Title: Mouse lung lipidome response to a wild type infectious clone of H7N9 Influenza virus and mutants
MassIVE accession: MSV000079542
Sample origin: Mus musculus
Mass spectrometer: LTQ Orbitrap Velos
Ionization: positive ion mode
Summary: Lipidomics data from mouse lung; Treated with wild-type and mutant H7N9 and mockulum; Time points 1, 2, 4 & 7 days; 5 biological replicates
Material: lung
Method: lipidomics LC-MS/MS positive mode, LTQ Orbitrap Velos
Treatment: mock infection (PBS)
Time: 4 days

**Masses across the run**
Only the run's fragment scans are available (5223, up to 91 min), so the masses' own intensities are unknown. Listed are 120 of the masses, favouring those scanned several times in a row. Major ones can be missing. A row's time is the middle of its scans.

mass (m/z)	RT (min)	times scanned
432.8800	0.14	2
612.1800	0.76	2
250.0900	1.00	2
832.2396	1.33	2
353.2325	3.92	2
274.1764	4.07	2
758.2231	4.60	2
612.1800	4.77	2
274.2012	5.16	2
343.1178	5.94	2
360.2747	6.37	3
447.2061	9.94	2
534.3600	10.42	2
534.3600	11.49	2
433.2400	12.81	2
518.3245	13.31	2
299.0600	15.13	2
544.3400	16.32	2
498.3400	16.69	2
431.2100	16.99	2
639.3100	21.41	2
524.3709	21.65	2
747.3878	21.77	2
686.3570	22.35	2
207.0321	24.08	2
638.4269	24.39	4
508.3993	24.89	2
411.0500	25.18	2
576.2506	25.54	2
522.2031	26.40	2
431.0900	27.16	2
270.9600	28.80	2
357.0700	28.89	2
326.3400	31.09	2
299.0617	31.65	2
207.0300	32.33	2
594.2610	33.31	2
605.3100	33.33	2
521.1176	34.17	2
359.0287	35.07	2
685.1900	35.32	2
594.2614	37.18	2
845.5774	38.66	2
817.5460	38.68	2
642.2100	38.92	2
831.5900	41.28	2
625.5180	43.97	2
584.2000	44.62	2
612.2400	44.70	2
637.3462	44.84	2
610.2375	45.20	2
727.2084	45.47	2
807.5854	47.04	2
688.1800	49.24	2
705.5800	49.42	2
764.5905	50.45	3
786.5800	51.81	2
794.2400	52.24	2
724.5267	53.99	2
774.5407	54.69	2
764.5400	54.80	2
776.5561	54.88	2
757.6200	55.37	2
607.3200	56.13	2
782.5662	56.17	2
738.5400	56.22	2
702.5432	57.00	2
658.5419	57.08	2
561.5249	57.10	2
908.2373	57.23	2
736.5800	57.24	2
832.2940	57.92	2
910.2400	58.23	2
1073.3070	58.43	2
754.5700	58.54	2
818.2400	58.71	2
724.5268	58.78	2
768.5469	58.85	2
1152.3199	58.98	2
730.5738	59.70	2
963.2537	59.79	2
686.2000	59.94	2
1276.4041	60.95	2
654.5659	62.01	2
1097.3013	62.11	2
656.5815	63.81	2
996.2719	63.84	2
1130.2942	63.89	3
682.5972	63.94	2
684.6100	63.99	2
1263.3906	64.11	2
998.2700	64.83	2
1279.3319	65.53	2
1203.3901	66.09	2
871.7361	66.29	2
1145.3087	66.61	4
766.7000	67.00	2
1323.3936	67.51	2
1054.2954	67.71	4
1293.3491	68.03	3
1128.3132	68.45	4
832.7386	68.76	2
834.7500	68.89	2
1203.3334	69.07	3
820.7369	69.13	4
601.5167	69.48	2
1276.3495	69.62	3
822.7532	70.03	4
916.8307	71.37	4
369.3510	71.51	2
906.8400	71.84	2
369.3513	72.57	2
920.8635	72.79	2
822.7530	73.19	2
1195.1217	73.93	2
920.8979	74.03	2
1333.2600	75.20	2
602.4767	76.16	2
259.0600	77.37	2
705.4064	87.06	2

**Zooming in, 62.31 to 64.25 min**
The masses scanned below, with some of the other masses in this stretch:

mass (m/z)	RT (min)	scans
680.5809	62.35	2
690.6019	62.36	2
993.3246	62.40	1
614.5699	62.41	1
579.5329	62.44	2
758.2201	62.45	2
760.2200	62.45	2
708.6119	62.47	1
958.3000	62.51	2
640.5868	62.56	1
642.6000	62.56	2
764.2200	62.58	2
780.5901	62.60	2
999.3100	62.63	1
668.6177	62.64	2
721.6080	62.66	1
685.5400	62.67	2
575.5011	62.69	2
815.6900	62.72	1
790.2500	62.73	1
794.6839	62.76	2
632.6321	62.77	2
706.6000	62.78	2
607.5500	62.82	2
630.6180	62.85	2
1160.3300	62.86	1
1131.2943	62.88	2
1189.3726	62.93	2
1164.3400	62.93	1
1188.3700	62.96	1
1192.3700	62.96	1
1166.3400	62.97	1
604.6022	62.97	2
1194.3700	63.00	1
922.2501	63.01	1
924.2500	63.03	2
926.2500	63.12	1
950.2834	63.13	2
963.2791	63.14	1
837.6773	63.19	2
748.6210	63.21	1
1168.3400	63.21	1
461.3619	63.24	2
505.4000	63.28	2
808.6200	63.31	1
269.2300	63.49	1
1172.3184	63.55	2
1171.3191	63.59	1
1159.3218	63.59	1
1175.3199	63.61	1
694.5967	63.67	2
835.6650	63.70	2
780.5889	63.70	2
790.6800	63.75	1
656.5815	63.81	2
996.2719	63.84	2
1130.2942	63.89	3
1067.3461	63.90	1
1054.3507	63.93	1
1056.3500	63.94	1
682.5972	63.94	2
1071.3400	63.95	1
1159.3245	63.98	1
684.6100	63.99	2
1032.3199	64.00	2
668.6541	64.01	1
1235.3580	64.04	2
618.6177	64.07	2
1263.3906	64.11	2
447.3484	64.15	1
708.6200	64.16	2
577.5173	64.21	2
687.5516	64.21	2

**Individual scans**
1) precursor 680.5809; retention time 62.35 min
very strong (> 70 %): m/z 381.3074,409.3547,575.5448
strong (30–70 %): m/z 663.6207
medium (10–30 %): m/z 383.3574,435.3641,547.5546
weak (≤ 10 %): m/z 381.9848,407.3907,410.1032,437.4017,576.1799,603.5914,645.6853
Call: Ion formula C41H78NO6+; adduct and structure open. This scan alone may not settle the call.

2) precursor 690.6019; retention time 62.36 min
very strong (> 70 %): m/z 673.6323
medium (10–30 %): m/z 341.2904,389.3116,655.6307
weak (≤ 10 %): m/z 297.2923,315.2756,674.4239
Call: Best ion formula, uncertain: C43H80NO5+. Some main peaks are unassigned, so the spectrum may be mixed.

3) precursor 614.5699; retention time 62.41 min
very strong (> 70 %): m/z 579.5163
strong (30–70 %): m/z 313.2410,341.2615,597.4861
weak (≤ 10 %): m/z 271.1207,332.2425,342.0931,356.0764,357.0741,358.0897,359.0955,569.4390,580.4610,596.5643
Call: Best ion formula, uncertain: C37H76NO5+. This scan alone may not settle the call.

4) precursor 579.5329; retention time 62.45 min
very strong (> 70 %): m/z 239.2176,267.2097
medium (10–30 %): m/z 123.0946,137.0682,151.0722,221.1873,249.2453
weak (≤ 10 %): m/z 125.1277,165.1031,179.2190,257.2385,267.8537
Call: Ion formula C37H71O4+; adduct and structure open. This scan alone may not settle the call.

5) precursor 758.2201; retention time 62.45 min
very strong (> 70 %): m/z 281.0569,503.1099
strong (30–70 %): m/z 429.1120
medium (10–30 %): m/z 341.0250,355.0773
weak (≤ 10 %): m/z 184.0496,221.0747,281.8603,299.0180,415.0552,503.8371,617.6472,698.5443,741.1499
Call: Reads as siloxane background ion. This scan alone may not settle the call. Estimated probability 0.93.

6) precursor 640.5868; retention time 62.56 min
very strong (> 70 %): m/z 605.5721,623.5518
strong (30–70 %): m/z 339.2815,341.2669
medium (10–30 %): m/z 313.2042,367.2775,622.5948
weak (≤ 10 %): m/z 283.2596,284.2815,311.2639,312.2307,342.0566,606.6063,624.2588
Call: Best ion formula, uncertain: C39H78NO5+.

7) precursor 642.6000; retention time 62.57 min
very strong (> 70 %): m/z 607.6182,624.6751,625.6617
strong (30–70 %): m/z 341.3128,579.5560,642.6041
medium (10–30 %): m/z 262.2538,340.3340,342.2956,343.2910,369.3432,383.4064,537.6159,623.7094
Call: Best ion formula, uncertain: C39H80NO5+. This scan alone may not settle the call. Some main peaks are unassigned, so the spectrum may be mixed.

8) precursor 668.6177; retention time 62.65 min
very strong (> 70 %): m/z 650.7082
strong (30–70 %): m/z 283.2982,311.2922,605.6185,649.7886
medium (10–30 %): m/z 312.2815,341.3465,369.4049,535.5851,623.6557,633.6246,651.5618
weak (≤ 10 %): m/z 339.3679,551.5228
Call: Best ion formula, uncertain: C41H82NO5+.

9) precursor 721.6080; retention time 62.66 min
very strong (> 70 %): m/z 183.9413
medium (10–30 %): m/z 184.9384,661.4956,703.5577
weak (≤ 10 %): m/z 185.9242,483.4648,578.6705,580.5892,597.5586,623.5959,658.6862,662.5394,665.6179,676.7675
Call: Best ion formula, uncertain: C43H81N2O6+. This ion alone may not settle the call. Some main peaks are unassigned, so the spectrum may be mixed.

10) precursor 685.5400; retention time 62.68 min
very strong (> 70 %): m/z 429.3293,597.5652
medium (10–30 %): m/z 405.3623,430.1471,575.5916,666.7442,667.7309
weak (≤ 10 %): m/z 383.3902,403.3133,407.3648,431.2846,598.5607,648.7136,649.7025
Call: Ion formula C41H74NaO6+; adduct and structure open. This scan alone may not settle the call.

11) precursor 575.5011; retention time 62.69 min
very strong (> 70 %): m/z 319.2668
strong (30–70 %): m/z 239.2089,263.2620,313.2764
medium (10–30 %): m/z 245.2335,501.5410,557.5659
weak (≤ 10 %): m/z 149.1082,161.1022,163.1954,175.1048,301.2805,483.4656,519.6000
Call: Ion formula C37H67O4+; adduct and structure open. This scan alone may not settle the call. Some main peaks are unassigned, so the spectrum may be mixed.

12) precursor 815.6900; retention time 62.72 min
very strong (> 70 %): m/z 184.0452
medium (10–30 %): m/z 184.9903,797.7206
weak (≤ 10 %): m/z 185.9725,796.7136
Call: Best ion formula, uncertain: C47H94N2O6P+. The selected precursor is its M+2 isotope peak.

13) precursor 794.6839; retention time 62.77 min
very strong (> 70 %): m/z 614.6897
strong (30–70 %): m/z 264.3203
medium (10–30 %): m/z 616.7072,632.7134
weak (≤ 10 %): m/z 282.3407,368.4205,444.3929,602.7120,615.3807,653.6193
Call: Ion formula C48H92NO7+; adduct and structure open. This scan alone may not settle the call.

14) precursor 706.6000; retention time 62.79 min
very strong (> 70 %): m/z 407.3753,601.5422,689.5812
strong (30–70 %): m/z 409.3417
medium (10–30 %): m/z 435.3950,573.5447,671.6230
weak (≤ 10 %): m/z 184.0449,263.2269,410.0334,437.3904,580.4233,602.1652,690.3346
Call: Ion formula C43H80NO6+; adduct and structure open. Estimated probability 0.95. Class: Glycerolipids. This scan alone may not settle the call.
Assigned peaks: 573.5447 C35H73O5+; 601.5422 C36H73O6+

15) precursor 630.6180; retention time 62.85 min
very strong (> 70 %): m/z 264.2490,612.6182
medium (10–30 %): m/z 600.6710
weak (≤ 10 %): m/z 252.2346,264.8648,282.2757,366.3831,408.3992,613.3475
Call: Ion formula C42H80NO2+; adduct and structure open. This scan alone may not settle the call. Some main peaks are unassigned, so the spectrum may be mixed.

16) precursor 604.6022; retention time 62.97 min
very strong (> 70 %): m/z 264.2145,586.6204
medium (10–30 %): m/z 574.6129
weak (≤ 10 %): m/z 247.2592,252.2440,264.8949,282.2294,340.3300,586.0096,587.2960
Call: Best ion formula, uncertain: C40H78NO2+. This scan alone may not settle the call. Some main peaks are unassigned, so the spectrum may be mixed.

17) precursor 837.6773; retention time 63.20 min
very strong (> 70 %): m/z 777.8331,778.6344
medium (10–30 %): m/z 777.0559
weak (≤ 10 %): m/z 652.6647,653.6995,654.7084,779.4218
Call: Ion formula C47H95N2NaO6P+; adduct and structure open. This scan alone may not settle the call. Some main peaks are unassigned, so the spectrum may be mixed.

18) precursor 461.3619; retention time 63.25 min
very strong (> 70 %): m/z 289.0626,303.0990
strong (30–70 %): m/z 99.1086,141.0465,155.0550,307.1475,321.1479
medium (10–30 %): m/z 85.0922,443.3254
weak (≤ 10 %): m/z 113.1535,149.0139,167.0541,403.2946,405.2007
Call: Ion formula C29H49O4+; adduct and structure open. This scan alone may not settle the call. Some main peaks are unassigned, so the spectrum may be mixed.

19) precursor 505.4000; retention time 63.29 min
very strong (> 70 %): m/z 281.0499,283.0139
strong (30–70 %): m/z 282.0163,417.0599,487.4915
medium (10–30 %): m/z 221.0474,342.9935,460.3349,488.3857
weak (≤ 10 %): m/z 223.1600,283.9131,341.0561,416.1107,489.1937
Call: Reads as siloxane background ion. This scan alone may not settle the call. Estimated probability 0.93.

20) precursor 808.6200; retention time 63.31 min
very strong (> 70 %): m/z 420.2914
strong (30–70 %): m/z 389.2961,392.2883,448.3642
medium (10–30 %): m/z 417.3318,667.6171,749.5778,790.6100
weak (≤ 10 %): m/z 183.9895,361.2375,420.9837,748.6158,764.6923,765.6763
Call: Best ion formula, uncertain: C47H87NO7P+. Estimated probability 0.76. Class: Glycerophospholipids.
Assigned peaks: 361.2375 C22H33O4+; 420.2914 C28H38NO2+; 667.6171 C42H84O3P+; 790.6100 C47H85NO6P+

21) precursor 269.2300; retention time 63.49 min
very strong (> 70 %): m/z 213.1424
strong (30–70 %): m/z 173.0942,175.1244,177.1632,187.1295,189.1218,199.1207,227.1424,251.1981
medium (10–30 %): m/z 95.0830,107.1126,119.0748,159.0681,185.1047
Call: No formula scored well. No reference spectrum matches.

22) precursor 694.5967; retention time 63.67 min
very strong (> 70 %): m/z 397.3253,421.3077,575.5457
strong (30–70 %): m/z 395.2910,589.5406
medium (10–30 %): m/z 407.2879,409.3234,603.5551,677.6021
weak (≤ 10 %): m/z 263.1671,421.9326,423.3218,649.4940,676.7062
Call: Best ion formula, uncertain: C42H80NO6+. Some main peaks are unassigned, so the spectrum may be mixed.

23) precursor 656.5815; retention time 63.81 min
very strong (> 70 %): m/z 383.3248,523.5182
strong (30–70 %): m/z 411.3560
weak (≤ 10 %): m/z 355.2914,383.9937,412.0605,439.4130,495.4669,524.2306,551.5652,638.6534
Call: Best ion formula, uncertain: C39H78NO6+. This scan alone may not settle the call.

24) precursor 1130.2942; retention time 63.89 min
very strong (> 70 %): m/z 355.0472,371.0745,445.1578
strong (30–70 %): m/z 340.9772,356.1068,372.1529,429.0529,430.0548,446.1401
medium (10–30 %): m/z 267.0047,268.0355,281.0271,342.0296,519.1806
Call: Reads as siloxane background ion. This scan alone may not settle the call. Estimated probability 0.93.

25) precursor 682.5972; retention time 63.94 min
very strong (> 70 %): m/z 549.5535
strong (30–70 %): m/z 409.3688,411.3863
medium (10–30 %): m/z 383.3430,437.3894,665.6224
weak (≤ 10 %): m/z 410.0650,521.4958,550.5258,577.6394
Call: Ion formula C41H80NO6+; adduct and structure open. This scan alone may not settle the call.

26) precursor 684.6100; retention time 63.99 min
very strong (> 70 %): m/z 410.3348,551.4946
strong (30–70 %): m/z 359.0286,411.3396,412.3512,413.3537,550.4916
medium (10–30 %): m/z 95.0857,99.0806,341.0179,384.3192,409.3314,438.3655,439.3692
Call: Best ion formula, uncertain: C41H82NO6+. This scan alone may not settle the call.

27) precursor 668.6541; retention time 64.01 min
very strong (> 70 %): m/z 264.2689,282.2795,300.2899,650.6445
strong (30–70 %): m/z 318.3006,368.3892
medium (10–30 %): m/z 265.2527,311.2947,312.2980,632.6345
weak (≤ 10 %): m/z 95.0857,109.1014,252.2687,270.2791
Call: Ion C42H86NO4+, likely [M+H]+ of C42H85NO4; structure open. Estimated probability 0.98. Class: Sphingolipids.
Assigned peaks: 95.0857 C7H11+; 109.1014 C8H13+; 252.2687 C17H34N+; 264.2689 C18H34N+; 265.2527 C18H33O+; 270.2791 C17H36NO+; 282.2795 C18H36NO+; 300.2899 C18H38NO2+; 311.2947 C20H39O2+; 318.3006 C18H40NO3+; 368.3892 C24H50NO+; 632.6345 C42H82NO2+; 650.6445 C42H84NO3+

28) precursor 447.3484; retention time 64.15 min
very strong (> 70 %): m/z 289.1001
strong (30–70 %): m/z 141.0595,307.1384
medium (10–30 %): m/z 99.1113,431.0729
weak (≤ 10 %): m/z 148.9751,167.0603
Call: Best ion formula, uncertain: C28H47O4+. This scan alone may not settle the call. Some main peaks are unassigned, so the spectrum may be mixed.

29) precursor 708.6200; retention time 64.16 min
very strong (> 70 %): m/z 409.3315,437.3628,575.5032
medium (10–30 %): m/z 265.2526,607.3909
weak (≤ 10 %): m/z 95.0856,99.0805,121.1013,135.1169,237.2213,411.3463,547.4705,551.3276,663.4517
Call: By mass alone: 135.1169 C10H15+, 99.0805 C6H11O+, 95.0856 C7H11+. No formula scored well. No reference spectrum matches.

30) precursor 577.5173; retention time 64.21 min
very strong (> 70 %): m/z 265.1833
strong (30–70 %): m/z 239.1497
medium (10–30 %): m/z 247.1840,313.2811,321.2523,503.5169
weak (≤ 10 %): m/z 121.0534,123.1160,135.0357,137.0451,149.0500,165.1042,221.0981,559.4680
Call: Ion formula C37H69O4+; adduct and structure open. This scan alone may not settle the call.

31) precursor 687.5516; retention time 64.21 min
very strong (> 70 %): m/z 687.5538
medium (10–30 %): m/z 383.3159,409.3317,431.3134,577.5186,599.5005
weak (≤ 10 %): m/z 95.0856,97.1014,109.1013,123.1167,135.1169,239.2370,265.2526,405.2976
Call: Ion C41H76NaO6+, likely [M+Na]+ of C41H76O6; structure open. Estimated probability 0.97. Class: Glycerolipids.
Assigned peaks: 95.0856 C7H11+; 97.1014 C7H13+; 109.1013 C8H13+; 123.1167 C9H15+; 135.1169 C10H15+; 239.2370 C16H31O+; 265.2526 C18H33O+; 383.3159 C23H43O4+; 405.2976 C23H42NaO4+; 409.3317 C25H45O4+; 431.3134 C25H44NaO4+; 599.5005 C37H68NaO4+; 687.5538 C41H76NaO6+ (precursor)

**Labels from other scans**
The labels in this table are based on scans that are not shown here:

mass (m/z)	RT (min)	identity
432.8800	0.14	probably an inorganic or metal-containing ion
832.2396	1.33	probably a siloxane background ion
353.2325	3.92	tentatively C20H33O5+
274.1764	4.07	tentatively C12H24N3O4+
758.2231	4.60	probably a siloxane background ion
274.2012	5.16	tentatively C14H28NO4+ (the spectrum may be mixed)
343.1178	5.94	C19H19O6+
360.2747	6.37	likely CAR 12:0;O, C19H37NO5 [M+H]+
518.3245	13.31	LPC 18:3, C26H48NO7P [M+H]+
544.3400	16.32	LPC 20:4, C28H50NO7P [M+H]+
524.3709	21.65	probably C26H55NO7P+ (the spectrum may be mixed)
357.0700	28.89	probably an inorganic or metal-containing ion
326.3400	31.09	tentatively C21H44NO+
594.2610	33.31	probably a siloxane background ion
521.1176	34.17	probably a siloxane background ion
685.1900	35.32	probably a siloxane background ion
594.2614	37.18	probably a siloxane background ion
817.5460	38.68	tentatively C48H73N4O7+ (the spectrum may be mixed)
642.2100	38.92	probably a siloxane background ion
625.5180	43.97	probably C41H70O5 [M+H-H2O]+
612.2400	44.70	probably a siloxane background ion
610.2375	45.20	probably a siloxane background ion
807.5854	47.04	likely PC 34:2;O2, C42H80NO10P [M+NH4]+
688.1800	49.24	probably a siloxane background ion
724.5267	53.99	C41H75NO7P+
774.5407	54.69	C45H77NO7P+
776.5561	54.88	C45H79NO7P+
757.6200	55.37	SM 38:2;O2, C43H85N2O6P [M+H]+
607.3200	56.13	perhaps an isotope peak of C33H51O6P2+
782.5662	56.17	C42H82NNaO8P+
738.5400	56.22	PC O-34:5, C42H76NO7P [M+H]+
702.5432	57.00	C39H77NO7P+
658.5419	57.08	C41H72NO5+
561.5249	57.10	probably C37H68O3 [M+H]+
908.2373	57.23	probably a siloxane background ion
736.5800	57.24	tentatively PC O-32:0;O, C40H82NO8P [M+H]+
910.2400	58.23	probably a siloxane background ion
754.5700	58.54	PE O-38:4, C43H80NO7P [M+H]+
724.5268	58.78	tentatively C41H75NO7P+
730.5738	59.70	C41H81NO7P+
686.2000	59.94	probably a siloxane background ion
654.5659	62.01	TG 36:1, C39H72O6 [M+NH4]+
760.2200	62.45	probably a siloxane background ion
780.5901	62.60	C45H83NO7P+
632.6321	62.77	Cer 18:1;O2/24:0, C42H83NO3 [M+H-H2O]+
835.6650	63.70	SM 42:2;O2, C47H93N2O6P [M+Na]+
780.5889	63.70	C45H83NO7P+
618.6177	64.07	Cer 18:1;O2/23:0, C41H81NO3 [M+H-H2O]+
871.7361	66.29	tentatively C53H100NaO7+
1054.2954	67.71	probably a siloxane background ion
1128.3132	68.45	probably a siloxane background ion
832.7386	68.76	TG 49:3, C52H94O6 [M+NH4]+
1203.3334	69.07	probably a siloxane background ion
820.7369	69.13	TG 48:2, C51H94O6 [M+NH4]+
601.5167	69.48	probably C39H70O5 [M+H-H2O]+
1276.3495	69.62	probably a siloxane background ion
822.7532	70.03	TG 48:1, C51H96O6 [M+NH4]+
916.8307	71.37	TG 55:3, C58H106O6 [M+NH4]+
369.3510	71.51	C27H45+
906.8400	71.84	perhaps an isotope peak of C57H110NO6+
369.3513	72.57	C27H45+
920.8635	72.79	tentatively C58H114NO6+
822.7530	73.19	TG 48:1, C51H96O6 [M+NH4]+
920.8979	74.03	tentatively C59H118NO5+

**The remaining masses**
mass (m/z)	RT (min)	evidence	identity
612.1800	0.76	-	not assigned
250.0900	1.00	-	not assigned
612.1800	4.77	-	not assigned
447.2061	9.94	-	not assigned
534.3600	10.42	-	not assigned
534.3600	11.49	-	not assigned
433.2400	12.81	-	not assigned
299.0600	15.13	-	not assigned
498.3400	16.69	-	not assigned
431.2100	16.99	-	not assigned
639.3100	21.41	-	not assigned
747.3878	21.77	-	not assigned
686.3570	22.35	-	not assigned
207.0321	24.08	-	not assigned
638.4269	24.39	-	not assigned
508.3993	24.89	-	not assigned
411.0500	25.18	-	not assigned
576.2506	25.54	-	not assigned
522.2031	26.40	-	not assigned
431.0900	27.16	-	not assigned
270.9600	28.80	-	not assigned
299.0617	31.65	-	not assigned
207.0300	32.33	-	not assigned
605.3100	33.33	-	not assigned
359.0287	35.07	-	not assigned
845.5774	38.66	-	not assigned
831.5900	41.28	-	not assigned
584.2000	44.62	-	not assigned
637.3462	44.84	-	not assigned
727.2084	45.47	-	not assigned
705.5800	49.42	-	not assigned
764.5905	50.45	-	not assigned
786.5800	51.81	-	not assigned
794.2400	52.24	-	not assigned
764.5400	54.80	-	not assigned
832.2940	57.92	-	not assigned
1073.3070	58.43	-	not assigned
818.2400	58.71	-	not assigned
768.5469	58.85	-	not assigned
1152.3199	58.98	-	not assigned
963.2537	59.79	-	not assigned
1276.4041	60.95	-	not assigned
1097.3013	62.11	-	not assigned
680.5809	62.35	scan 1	probably C41H78NO6+
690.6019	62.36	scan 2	tentatively C43H80NO5+ (the spectrum may be mixed)
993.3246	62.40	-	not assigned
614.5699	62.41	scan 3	tentatively C37H76NO5+
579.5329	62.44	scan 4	probably C37H71O4+
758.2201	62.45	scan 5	probably a siloxane background ion
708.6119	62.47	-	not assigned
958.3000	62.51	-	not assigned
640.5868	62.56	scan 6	tentatively C39H78NO5+
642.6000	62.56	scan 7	tentatively C39H80NO5+ (the spectrum may be mixed)
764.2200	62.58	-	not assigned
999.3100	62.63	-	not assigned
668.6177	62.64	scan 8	tentatively C41H82NO5+
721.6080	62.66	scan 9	tentatively C43H81N2O6+ (the spectrum may be mixed)
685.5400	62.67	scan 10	probably C41H74NaO6+
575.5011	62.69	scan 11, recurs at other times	probably C37H67O4+ (the spectrum may be mixed) (perhaps background, or a peak's tail)
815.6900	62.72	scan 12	perhaps an isotope peak of C47H94N2O6P+
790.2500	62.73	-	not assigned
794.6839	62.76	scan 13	probably C48H92NO7+
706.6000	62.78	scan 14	probably C43H80NO6+
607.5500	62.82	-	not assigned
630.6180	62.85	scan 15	probably C42H80NO2+ (the spectrum may be mixed)
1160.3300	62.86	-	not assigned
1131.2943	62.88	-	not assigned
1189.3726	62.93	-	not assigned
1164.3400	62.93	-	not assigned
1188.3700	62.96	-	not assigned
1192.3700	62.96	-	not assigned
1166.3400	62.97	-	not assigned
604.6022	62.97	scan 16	tentatively C40H78NO2+ (the spectrum may be mixed)
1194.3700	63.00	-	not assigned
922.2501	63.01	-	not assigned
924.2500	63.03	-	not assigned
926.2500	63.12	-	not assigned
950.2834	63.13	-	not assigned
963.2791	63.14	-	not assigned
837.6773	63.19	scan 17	probably C47H95N2NaO6P+ (the spectrum may be mixed)
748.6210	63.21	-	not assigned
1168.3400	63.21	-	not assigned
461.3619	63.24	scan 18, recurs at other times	probably C29H49O4+ (the spectrum may be mixed) (perhaps background, or a peak's tail)
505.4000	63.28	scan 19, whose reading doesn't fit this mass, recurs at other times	not assigned (perhaps background, or a peak's tail)
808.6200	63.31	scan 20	tentatively C47H87NO7P+
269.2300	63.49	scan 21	not assigned
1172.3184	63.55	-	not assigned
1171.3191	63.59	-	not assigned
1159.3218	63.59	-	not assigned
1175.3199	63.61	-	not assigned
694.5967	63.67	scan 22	tentatively C42H80NO6+ (the spectrum may be mixed)
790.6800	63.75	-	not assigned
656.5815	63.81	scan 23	tentatively C39H78NO6+
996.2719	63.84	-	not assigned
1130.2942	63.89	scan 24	probably a siloxane background ion
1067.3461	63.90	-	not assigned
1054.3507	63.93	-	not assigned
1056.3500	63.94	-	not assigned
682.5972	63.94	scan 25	probably C41H80NO6+
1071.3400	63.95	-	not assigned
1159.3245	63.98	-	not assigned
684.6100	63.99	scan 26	tentatively C41H82NO6+
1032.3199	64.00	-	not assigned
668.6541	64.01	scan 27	probably C42H85NO4 [M+H]+
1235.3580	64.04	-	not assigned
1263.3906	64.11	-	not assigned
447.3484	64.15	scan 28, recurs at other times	tentatively C28H47O4+ (the spectrum may be mixed) (perhaps background, or a peak's tail)
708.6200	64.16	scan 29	not assigned
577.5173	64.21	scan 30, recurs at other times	probably C37H69O4+ (perhaps background, or a peak's tail)
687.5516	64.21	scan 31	probably C41H76O6 [M+Na]+
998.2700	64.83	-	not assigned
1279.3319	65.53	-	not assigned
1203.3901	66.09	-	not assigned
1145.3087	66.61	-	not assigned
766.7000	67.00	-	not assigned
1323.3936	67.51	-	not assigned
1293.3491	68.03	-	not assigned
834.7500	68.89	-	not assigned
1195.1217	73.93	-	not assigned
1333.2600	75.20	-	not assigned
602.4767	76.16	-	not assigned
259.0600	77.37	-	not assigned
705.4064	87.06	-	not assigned